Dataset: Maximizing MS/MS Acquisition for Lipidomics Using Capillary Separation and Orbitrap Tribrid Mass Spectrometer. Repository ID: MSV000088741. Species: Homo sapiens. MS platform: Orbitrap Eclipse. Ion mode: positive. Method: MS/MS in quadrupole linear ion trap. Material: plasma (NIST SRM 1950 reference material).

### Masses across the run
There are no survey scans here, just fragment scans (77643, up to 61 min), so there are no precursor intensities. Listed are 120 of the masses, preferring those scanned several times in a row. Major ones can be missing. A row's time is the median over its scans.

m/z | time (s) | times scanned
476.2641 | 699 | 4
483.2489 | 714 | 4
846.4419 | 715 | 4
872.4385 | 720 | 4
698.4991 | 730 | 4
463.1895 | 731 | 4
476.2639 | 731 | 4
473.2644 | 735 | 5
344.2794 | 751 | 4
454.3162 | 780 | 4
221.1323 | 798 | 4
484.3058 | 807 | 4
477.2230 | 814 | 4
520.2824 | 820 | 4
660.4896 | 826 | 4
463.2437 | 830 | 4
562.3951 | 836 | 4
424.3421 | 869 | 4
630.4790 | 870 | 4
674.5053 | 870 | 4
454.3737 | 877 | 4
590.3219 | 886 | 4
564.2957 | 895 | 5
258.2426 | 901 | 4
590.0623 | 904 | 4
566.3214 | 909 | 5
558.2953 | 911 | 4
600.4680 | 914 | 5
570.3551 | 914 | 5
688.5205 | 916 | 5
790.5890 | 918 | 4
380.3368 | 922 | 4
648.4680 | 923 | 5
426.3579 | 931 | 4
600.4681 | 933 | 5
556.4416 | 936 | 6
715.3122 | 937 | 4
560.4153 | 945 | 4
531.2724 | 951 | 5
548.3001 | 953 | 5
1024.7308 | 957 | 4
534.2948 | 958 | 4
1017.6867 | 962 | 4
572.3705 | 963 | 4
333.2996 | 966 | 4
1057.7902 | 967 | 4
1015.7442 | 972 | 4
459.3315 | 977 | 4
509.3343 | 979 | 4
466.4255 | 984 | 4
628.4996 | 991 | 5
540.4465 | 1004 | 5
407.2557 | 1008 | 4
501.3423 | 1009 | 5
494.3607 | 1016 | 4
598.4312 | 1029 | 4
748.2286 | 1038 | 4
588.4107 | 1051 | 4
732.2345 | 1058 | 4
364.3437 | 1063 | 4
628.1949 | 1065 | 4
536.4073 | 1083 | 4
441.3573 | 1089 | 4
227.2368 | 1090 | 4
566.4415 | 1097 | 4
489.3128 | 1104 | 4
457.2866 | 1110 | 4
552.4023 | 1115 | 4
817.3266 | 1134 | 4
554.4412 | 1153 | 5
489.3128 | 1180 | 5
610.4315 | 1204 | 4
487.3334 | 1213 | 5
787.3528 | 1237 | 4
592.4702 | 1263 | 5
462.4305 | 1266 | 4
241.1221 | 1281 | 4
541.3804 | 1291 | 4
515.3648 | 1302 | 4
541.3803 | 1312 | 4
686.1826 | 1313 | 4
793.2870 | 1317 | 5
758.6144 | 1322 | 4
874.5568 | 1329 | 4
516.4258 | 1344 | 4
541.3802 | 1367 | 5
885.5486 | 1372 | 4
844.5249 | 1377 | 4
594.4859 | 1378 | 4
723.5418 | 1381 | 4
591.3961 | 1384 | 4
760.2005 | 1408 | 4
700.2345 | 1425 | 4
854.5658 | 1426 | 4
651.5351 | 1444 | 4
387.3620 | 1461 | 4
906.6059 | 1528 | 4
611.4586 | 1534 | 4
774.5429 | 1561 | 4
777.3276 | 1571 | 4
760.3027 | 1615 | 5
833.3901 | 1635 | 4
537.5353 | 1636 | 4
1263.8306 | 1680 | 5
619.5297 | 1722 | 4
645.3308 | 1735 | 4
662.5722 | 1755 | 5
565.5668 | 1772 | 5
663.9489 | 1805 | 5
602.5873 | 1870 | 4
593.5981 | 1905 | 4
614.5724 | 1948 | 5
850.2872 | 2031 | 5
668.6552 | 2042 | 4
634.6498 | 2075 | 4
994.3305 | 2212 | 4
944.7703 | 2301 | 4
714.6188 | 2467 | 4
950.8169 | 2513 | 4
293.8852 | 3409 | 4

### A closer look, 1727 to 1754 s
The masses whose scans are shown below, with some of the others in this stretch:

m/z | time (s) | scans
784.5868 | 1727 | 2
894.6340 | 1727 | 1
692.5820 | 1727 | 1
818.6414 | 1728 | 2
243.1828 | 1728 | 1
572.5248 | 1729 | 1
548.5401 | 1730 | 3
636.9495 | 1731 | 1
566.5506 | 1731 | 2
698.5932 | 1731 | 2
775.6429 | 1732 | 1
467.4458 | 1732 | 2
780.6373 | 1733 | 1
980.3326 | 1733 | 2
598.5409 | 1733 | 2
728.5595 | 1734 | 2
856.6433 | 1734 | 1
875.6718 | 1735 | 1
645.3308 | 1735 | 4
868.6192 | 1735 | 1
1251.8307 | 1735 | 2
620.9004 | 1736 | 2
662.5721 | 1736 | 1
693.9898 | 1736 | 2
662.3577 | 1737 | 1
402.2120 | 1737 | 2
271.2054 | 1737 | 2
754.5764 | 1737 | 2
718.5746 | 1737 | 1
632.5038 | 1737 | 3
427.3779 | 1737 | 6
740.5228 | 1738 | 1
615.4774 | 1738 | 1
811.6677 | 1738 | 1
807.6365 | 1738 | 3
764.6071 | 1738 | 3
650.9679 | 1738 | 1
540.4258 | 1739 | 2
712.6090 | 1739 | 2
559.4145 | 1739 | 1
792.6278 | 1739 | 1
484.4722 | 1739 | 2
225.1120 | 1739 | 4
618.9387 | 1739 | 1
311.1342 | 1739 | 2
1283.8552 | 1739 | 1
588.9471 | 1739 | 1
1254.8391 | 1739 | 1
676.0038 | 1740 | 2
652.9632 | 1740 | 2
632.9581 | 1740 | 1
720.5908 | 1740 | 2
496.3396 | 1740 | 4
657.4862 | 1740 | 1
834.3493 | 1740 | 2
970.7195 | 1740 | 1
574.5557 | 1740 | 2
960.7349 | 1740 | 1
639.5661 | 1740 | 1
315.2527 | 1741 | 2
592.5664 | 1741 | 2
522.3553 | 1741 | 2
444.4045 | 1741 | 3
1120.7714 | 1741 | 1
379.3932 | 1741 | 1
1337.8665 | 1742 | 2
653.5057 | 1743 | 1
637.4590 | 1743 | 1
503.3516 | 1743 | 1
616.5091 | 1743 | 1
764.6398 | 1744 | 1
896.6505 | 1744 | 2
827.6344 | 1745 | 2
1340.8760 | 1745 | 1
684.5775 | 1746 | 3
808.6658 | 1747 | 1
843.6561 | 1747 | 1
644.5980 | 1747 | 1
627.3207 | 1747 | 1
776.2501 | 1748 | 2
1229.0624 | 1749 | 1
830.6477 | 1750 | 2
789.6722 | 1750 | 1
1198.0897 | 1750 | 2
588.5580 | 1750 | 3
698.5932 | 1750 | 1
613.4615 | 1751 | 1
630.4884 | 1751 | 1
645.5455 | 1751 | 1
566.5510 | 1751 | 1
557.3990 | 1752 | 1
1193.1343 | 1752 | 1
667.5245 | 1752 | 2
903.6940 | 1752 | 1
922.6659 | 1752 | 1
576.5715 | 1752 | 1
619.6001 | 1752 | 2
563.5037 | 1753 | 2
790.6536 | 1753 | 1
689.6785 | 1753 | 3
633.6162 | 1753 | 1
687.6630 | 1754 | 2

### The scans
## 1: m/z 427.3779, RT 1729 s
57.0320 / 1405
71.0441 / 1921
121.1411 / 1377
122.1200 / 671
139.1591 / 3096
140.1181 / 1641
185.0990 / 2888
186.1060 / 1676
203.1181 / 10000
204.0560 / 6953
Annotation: Composition C26H51O4+; not identified further. This scan alone may not settle the call. Much of the strong signal is not assigned to this ion.

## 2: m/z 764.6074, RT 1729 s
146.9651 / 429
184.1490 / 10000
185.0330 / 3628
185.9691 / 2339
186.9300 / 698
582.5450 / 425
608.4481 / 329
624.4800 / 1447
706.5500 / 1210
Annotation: Best ion formula, uncertain: C42H85NO8P+. The selected precursor is its M+2 isotope peak.

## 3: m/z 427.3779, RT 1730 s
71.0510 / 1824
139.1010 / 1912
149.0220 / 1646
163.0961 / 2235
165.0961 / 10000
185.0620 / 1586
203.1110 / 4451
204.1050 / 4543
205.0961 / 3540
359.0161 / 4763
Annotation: Composition C26H51O4+; not identified further. This scan alone may not settle the call. Much of the strong signal is not assigned to this ion.

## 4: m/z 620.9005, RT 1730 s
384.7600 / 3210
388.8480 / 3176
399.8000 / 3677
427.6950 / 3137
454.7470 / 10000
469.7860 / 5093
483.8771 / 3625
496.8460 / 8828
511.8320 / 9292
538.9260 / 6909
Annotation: Likely inorganic or metal-containing ion. Estimated probability 0.65.

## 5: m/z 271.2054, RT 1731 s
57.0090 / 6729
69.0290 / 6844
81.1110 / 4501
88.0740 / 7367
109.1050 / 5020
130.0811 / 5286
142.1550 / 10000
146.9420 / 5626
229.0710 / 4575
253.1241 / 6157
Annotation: Unknown.

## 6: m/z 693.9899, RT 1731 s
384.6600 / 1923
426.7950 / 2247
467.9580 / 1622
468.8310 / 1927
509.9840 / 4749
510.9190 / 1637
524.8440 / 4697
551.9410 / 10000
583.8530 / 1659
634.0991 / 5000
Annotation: Likely inorganic or metal-containing ion. Estimated probability 0.65.

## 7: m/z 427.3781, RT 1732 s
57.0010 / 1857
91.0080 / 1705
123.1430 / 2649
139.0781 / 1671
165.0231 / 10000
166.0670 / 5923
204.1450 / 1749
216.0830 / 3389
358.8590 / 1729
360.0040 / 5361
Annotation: Composition C26H51O4+; not identified further. This scan alone may not settle the call. Much of the strong signal is not assigned to this ion.

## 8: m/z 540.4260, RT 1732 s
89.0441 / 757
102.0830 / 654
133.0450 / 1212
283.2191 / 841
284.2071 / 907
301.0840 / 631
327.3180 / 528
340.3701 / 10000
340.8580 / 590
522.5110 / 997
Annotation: Best ion formula, uncertain: C31H58NO6+. Estimated probability 0.65.

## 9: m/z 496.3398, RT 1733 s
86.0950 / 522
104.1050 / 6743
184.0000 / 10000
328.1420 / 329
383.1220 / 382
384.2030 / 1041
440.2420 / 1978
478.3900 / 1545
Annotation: Best ion formula, uncertain: C24H51NO7P+.

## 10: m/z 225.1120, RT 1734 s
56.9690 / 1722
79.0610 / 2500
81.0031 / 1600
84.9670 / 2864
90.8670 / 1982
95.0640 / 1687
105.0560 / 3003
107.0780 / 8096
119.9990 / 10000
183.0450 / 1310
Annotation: Composition C12H17O4+; not identified further. This scan alone may not settle the call. Much of the strong signal is not assigned to this ion.

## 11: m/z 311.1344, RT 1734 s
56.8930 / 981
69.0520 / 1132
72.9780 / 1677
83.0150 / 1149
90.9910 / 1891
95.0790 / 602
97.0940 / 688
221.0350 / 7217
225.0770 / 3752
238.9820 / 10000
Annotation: Likely siloxane background ion. This scan alone may not settle the call. Estimated probability 0.93.

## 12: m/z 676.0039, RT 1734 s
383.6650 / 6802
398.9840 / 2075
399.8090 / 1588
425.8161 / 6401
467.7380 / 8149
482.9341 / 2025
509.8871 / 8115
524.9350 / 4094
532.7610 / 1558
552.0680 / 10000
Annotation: Likely inorganic or metal-containing ion. Estimated probability 0.65.

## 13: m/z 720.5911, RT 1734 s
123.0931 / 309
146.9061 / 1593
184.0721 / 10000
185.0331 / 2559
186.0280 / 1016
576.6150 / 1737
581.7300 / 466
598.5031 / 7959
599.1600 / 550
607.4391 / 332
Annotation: Lipid: PC O-32:0 (C40H82NO7P, [M+H]+).
Annotated peaks:
184.0721 = C5H15NO4P+

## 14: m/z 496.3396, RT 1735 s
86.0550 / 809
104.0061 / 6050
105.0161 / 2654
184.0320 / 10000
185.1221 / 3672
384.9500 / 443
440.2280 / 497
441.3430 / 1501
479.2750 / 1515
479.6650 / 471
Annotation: Best ion formula, uncertain: C24H51NO7P+. This scan alone may not settle the call. Much of the strong signal is not assigned to this ion.

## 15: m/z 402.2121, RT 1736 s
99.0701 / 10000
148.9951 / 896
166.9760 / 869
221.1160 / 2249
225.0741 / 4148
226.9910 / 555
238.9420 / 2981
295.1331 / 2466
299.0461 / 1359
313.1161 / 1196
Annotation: Likely siloxane background ion. This scan alone may not settle the call. Estimated probability 0.93.

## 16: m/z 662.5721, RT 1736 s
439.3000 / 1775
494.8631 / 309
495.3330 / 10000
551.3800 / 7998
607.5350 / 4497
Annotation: Best ion formula, uncertain: C41H76NO5+. This scan alone may not settle the call. Much of the strong signal is not assigned to this ion.

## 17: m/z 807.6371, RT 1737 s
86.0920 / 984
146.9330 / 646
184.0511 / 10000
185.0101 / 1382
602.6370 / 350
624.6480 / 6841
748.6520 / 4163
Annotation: Best ion formula, uncertain: C45H89N2NaO6P+. This scan alone may not settle the call.

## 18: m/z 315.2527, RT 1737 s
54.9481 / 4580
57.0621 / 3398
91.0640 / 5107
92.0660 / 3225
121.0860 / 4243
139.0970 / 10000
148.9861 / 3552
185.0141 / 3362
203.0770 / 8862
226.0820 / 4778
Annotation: Composition C18H35O4+; not identified further. This scan alone may not settle the call. Much of the strong signal is not assigned to this ion.

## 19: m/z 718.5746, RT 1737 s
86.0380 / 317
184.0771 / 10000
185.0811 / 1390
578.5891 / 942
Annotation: Best ion formula, uncertain: C40H81NO7P+.

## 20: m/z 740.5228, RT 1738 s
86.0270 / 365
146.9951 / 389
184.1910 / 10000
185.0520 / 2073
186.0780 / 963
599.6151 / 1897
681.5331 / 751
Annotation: Best ion formula, uncertain: C41H75NO8P+. Much of the strong signal is not assigned to this ion.

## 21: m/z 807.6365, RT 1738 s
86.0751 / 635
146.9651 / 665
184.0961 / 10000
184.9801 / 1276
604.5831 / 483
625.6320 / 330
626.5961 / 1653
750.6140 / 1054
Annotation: Probably SM 40:2;O2, C45H89N2O6P, as [M+Na]+. This scan alone may not settle the call. Estimated probability 0.88.
Annotated peaks:
184.0961 = C9H14NO3+

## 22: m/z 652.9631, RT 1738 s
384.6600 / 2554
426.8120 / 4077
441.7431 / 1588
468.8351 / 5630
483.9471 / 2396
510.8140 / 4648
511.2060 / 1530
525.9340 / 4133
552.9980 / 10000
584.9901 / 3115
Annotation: Likely inorganic or metal-containing ion. Estimated probability 0.65.

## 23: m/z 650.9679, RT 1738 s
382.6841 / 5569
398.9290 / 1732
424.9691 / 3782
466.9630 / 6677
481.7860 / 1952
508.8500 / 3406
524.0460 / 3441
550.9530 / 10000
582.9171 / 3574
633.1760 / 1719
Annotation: Likely inorganic or metal-containing ion. Estimated probability 0.65.

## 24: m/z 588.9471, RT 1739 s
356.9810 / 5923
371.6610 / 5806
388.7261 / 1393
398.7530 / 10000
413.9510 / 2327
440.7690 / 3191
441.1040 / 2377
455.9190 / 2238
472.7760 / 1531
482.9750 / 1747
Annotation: Likely inorganic or metal-containing ion. Estimated probability 0.65.

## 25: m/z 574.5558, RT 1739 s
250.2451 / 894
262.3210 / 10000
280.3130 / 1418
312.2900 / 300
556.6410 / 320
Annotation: Composition C38H72NO2+; not identified further. This scan alone may not settle the call. Much of the strong signal is not assigned to this ion.

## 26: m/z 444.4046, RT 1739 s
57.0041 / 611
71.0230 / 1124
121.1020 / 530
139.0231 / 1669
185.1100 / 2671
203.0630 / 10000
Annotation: Best ion formula, uncertain: C26H54NO4+. This scan alone may not settle the call. Much of the strong signal is not assigned to this ion.

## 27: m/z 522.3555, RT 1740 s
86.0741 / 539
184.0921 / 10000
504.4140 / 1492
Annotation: Composition C26H53NO7P+; not identified further. This scan alone may not settle the call. Much of the strong signal is not assigned to this ion.

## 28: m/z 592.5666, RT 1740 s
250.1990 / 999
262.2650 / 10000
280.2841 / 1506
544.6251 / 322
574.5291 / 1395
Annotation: Formula candidates: C38H74NO3+, score 0.32.

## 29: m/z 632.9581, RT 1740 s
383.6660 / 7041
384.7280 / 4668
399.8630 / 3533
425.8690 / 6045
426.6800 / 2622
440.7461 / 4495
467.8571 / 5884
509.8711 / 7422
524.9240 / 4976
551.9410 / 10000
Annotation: Likely inorganic or metal-containing ion. Estimated probability 0.65.

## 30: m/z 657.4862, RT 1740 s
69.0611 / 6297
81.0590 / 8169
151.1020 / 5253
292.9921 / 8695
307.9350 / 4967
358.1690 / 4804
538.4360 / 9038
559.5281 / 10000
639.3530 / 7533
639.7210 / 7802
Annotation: Best ion formula, uncertain: C39H70KO5+. This ion alone may not settle the call.

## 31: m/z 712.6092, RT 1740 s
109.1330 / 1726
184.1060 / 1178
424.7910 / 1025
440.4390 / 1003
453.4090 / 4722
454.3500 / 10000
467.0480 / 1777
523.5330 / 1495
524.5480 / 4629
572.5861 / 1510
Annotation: Composition C42H82NO7+; not identified further. This scan alone may not settle the call.

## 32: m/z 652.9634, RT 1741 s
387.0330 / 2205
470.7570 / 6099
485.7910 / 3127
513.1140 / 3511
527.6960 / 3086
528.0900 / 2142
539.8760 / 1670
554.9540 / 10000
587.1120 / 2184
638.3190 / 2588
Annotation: Likely inorganic or metal-containing ion. Estimated probability 0.65.

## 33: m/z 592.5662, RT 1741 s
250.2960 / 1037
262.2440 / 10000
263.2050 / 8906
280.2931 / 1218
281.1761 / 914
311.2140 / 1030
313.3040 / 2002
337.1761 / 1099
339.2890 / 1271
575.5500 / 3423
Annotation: Best ion formula, uncertain: C38H74NO3+. Much of the strong signal is not assigned to this ion.

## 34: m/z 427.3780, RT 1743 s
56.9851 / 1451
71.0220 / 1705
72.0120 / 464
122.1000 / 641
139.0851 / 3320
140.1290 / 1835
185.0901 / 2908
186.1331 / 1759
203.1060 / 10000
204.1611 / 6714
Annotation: Best ion formula, uncertain: C26H51O4+. Much of the strong signal is not assigned to this ion.

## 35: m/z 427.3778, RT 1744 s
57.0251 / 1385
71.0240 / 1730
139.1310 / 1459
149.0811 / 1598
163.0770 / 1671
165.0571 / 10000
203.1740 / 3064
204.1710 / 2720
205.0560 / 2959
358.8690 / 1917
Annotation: Best ion formula, uncertain: C26H51O4+. This scan alone may not settle the call. Much of the strong signal is not assigned to this ion.

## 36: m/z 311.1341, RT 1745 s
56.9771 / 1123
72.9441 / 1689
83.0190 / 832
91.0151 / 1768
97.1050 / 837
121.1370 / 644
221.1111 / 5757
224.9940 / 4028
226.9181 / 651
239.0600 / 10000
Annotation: Likely siloxane background ion. This scan alone may not settle the call. Estimated probability 0.93.

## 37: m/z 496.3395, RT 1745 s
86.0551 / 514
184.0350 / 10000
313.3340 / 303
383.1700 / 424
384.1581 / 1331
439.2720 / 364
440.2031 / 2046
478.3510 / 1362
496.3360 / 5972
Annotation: Best ion formula, uncertain: C24H51NO7P+. This scan alone may not settle the call.

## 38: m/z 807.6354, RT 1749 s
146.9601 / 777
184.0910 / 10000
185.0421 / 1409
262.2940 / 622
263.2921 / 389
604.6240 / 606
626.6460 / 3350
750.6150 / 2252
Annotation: Best ion formula, uncertain: C45H89N2NaO6P+. This scan alone may not settle the call. Much of the strong signal is not assigned to this ion.

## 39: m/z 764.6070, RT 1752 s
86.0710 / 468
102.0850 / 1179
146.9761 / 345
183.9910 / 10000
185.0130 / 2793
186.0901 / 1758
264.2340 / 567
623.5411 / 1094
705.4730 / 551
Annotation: Tentatively the lipid PC 34:0 (C42H84NO8P, [M+H]+). The selected precursor is its M+2 isotope peak. Estimated probability 0.52.

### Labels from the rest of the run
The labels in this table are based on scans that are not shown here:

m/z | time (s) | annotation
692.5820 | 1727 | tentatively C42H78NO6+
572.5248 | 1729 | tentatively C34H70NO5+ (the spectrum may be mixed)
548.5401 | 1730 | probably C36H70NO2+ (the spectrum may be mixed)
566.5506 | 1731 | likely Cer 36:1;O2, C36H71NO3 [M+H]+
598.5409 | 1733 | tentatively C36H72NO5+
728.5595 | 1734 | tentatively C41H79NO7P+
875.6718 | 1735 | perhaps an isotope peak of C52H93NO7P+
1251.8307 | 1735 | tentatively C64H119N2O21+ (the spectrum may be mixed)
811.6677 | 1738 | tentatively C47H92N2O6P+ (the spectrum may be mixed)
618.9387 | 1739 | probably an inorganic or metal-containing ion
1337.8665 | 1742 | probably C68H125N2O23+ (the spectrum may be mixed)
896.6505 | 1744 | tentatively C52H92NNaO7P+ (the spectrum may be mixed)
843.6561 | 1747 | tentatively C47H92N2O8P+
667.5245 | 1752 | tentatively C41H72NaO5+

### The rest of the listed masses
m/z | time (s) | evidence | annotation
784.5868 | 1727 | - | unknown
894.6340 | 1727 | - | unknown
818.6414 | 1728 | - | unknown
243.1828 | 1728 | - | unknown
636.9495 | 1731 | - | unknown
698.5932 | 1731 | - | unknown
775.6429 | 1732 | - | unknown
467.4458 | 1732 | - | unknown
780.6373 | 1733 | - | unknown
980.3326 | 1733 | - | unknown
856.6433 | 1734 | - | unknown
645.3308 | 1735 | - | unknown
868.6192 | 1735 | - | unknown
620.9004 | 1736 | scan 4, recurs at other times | probably an inorganic or metal-containing ion (perhaps background, or a peak's tail)
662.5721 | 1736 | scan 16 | tentatively C41H76NO5+ (the spectrum may be mixed)
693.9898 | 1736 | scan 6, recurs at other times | probably an inorganic or metal-containing ion (perhaps background, or a peak's tail)
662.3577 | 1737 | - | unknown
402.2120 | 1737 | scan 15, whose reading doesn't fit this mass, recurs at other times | unknown (perhaps background, or a peak's tail)
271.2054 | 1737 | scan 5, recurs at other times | unknown (perhaps background, or a peak's tail)
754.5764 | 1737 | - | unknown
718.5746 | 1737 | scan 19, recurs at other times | tentatively C40H81NO7P+ (perhaps background, or a peak's tail)
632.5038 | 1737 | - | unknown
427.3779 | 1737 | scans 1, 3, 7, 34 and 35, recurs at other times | probably C26H51O4+ (the spectrum may be mixed) (perhaps background, or a peak's tail)
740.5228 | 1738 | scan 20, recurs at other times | tentatively C41H75NO8P+ (the spectrum may be mixed) (perhaps background, or a peak's tail)
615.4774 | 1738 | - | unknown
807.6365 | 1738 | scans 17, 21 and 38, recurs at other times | likely SM 40:2;O2, C45H89N2O6P [M+Na]+ (perhaps background, or a peak's tail)
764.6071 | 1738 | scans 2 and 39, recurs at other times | perhaps an isotope peak of C42H85NO8P+ (perhaps background, or a peak's tail)
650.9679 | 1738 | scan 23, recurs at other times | probably an inorganic or metal-containing ion (perhaps background, or a peak's tail)
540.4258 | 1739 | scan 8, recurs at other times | tentatively C31H58NO6+ (perhaps background, or a peak's tail)
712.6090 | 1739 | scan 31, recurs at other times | probably C42H82NO7+ (perhaps background, or a peak's tail)
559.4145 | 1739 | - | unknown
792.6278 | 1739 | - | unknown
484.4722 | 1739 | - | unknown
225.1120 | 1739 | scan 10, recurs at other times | probably C12H17O4+ (the spectrum may be mixed) (perhaps background, or a peak's tail)
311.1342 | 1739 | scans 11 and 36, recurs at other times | probably a siloxane background ion (perhaps background, or a peak's tail)
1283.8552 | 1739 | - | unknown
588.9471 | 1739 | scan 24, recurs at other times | probably an inorganic or metal-containing ion (perhaps background, or a peak's tail)
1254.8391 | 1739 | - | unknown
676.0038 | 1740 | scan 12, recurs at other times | probably an inorganic or metal-containing ion (perhaps background, or a peak's tail)
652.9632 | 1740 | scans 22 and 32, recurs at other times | probably an inorganic or metal-containing ion (perhaps background, or a peak's tail)
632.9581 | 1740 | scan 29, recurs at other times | probably an inorganic or metal-containing ion (perhaps background, or a peak's tail)
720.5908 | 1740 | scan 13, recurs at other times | PC O-32:0, C40H82NO7P [M+H]+ (perhaps background, or a peak's tail)
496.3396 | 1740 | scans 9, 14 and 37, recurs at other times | tentatively C24H51NO7P+ (perhaps background, or a peak's tail)
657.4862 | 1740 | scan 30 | tentatively C39H70KO5+
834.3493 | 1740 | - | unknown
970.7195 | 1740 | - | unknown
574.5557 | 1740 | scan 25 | probably C38H72NO2+ (the spectrum may be mixed)
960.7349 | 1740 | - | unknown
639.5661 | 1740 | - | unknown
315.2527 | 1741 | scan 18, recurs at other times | probably C18H35O4+ (the spectrum may be mixed) (perhaps background, or a peak's tail)
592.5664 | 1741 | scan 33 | tentatively C38H74NO3+ (the spectrum may be mixed)
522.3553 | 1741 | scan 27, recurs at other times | probably C26H53NO7P+ (the spectrum may be mixed) (perhaps background, or a peak's tail)
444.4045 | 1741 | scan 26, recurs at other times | tentatively C26H54NO4+ (the spectrum may be mixed) (perhaps background, or a peak's tail)
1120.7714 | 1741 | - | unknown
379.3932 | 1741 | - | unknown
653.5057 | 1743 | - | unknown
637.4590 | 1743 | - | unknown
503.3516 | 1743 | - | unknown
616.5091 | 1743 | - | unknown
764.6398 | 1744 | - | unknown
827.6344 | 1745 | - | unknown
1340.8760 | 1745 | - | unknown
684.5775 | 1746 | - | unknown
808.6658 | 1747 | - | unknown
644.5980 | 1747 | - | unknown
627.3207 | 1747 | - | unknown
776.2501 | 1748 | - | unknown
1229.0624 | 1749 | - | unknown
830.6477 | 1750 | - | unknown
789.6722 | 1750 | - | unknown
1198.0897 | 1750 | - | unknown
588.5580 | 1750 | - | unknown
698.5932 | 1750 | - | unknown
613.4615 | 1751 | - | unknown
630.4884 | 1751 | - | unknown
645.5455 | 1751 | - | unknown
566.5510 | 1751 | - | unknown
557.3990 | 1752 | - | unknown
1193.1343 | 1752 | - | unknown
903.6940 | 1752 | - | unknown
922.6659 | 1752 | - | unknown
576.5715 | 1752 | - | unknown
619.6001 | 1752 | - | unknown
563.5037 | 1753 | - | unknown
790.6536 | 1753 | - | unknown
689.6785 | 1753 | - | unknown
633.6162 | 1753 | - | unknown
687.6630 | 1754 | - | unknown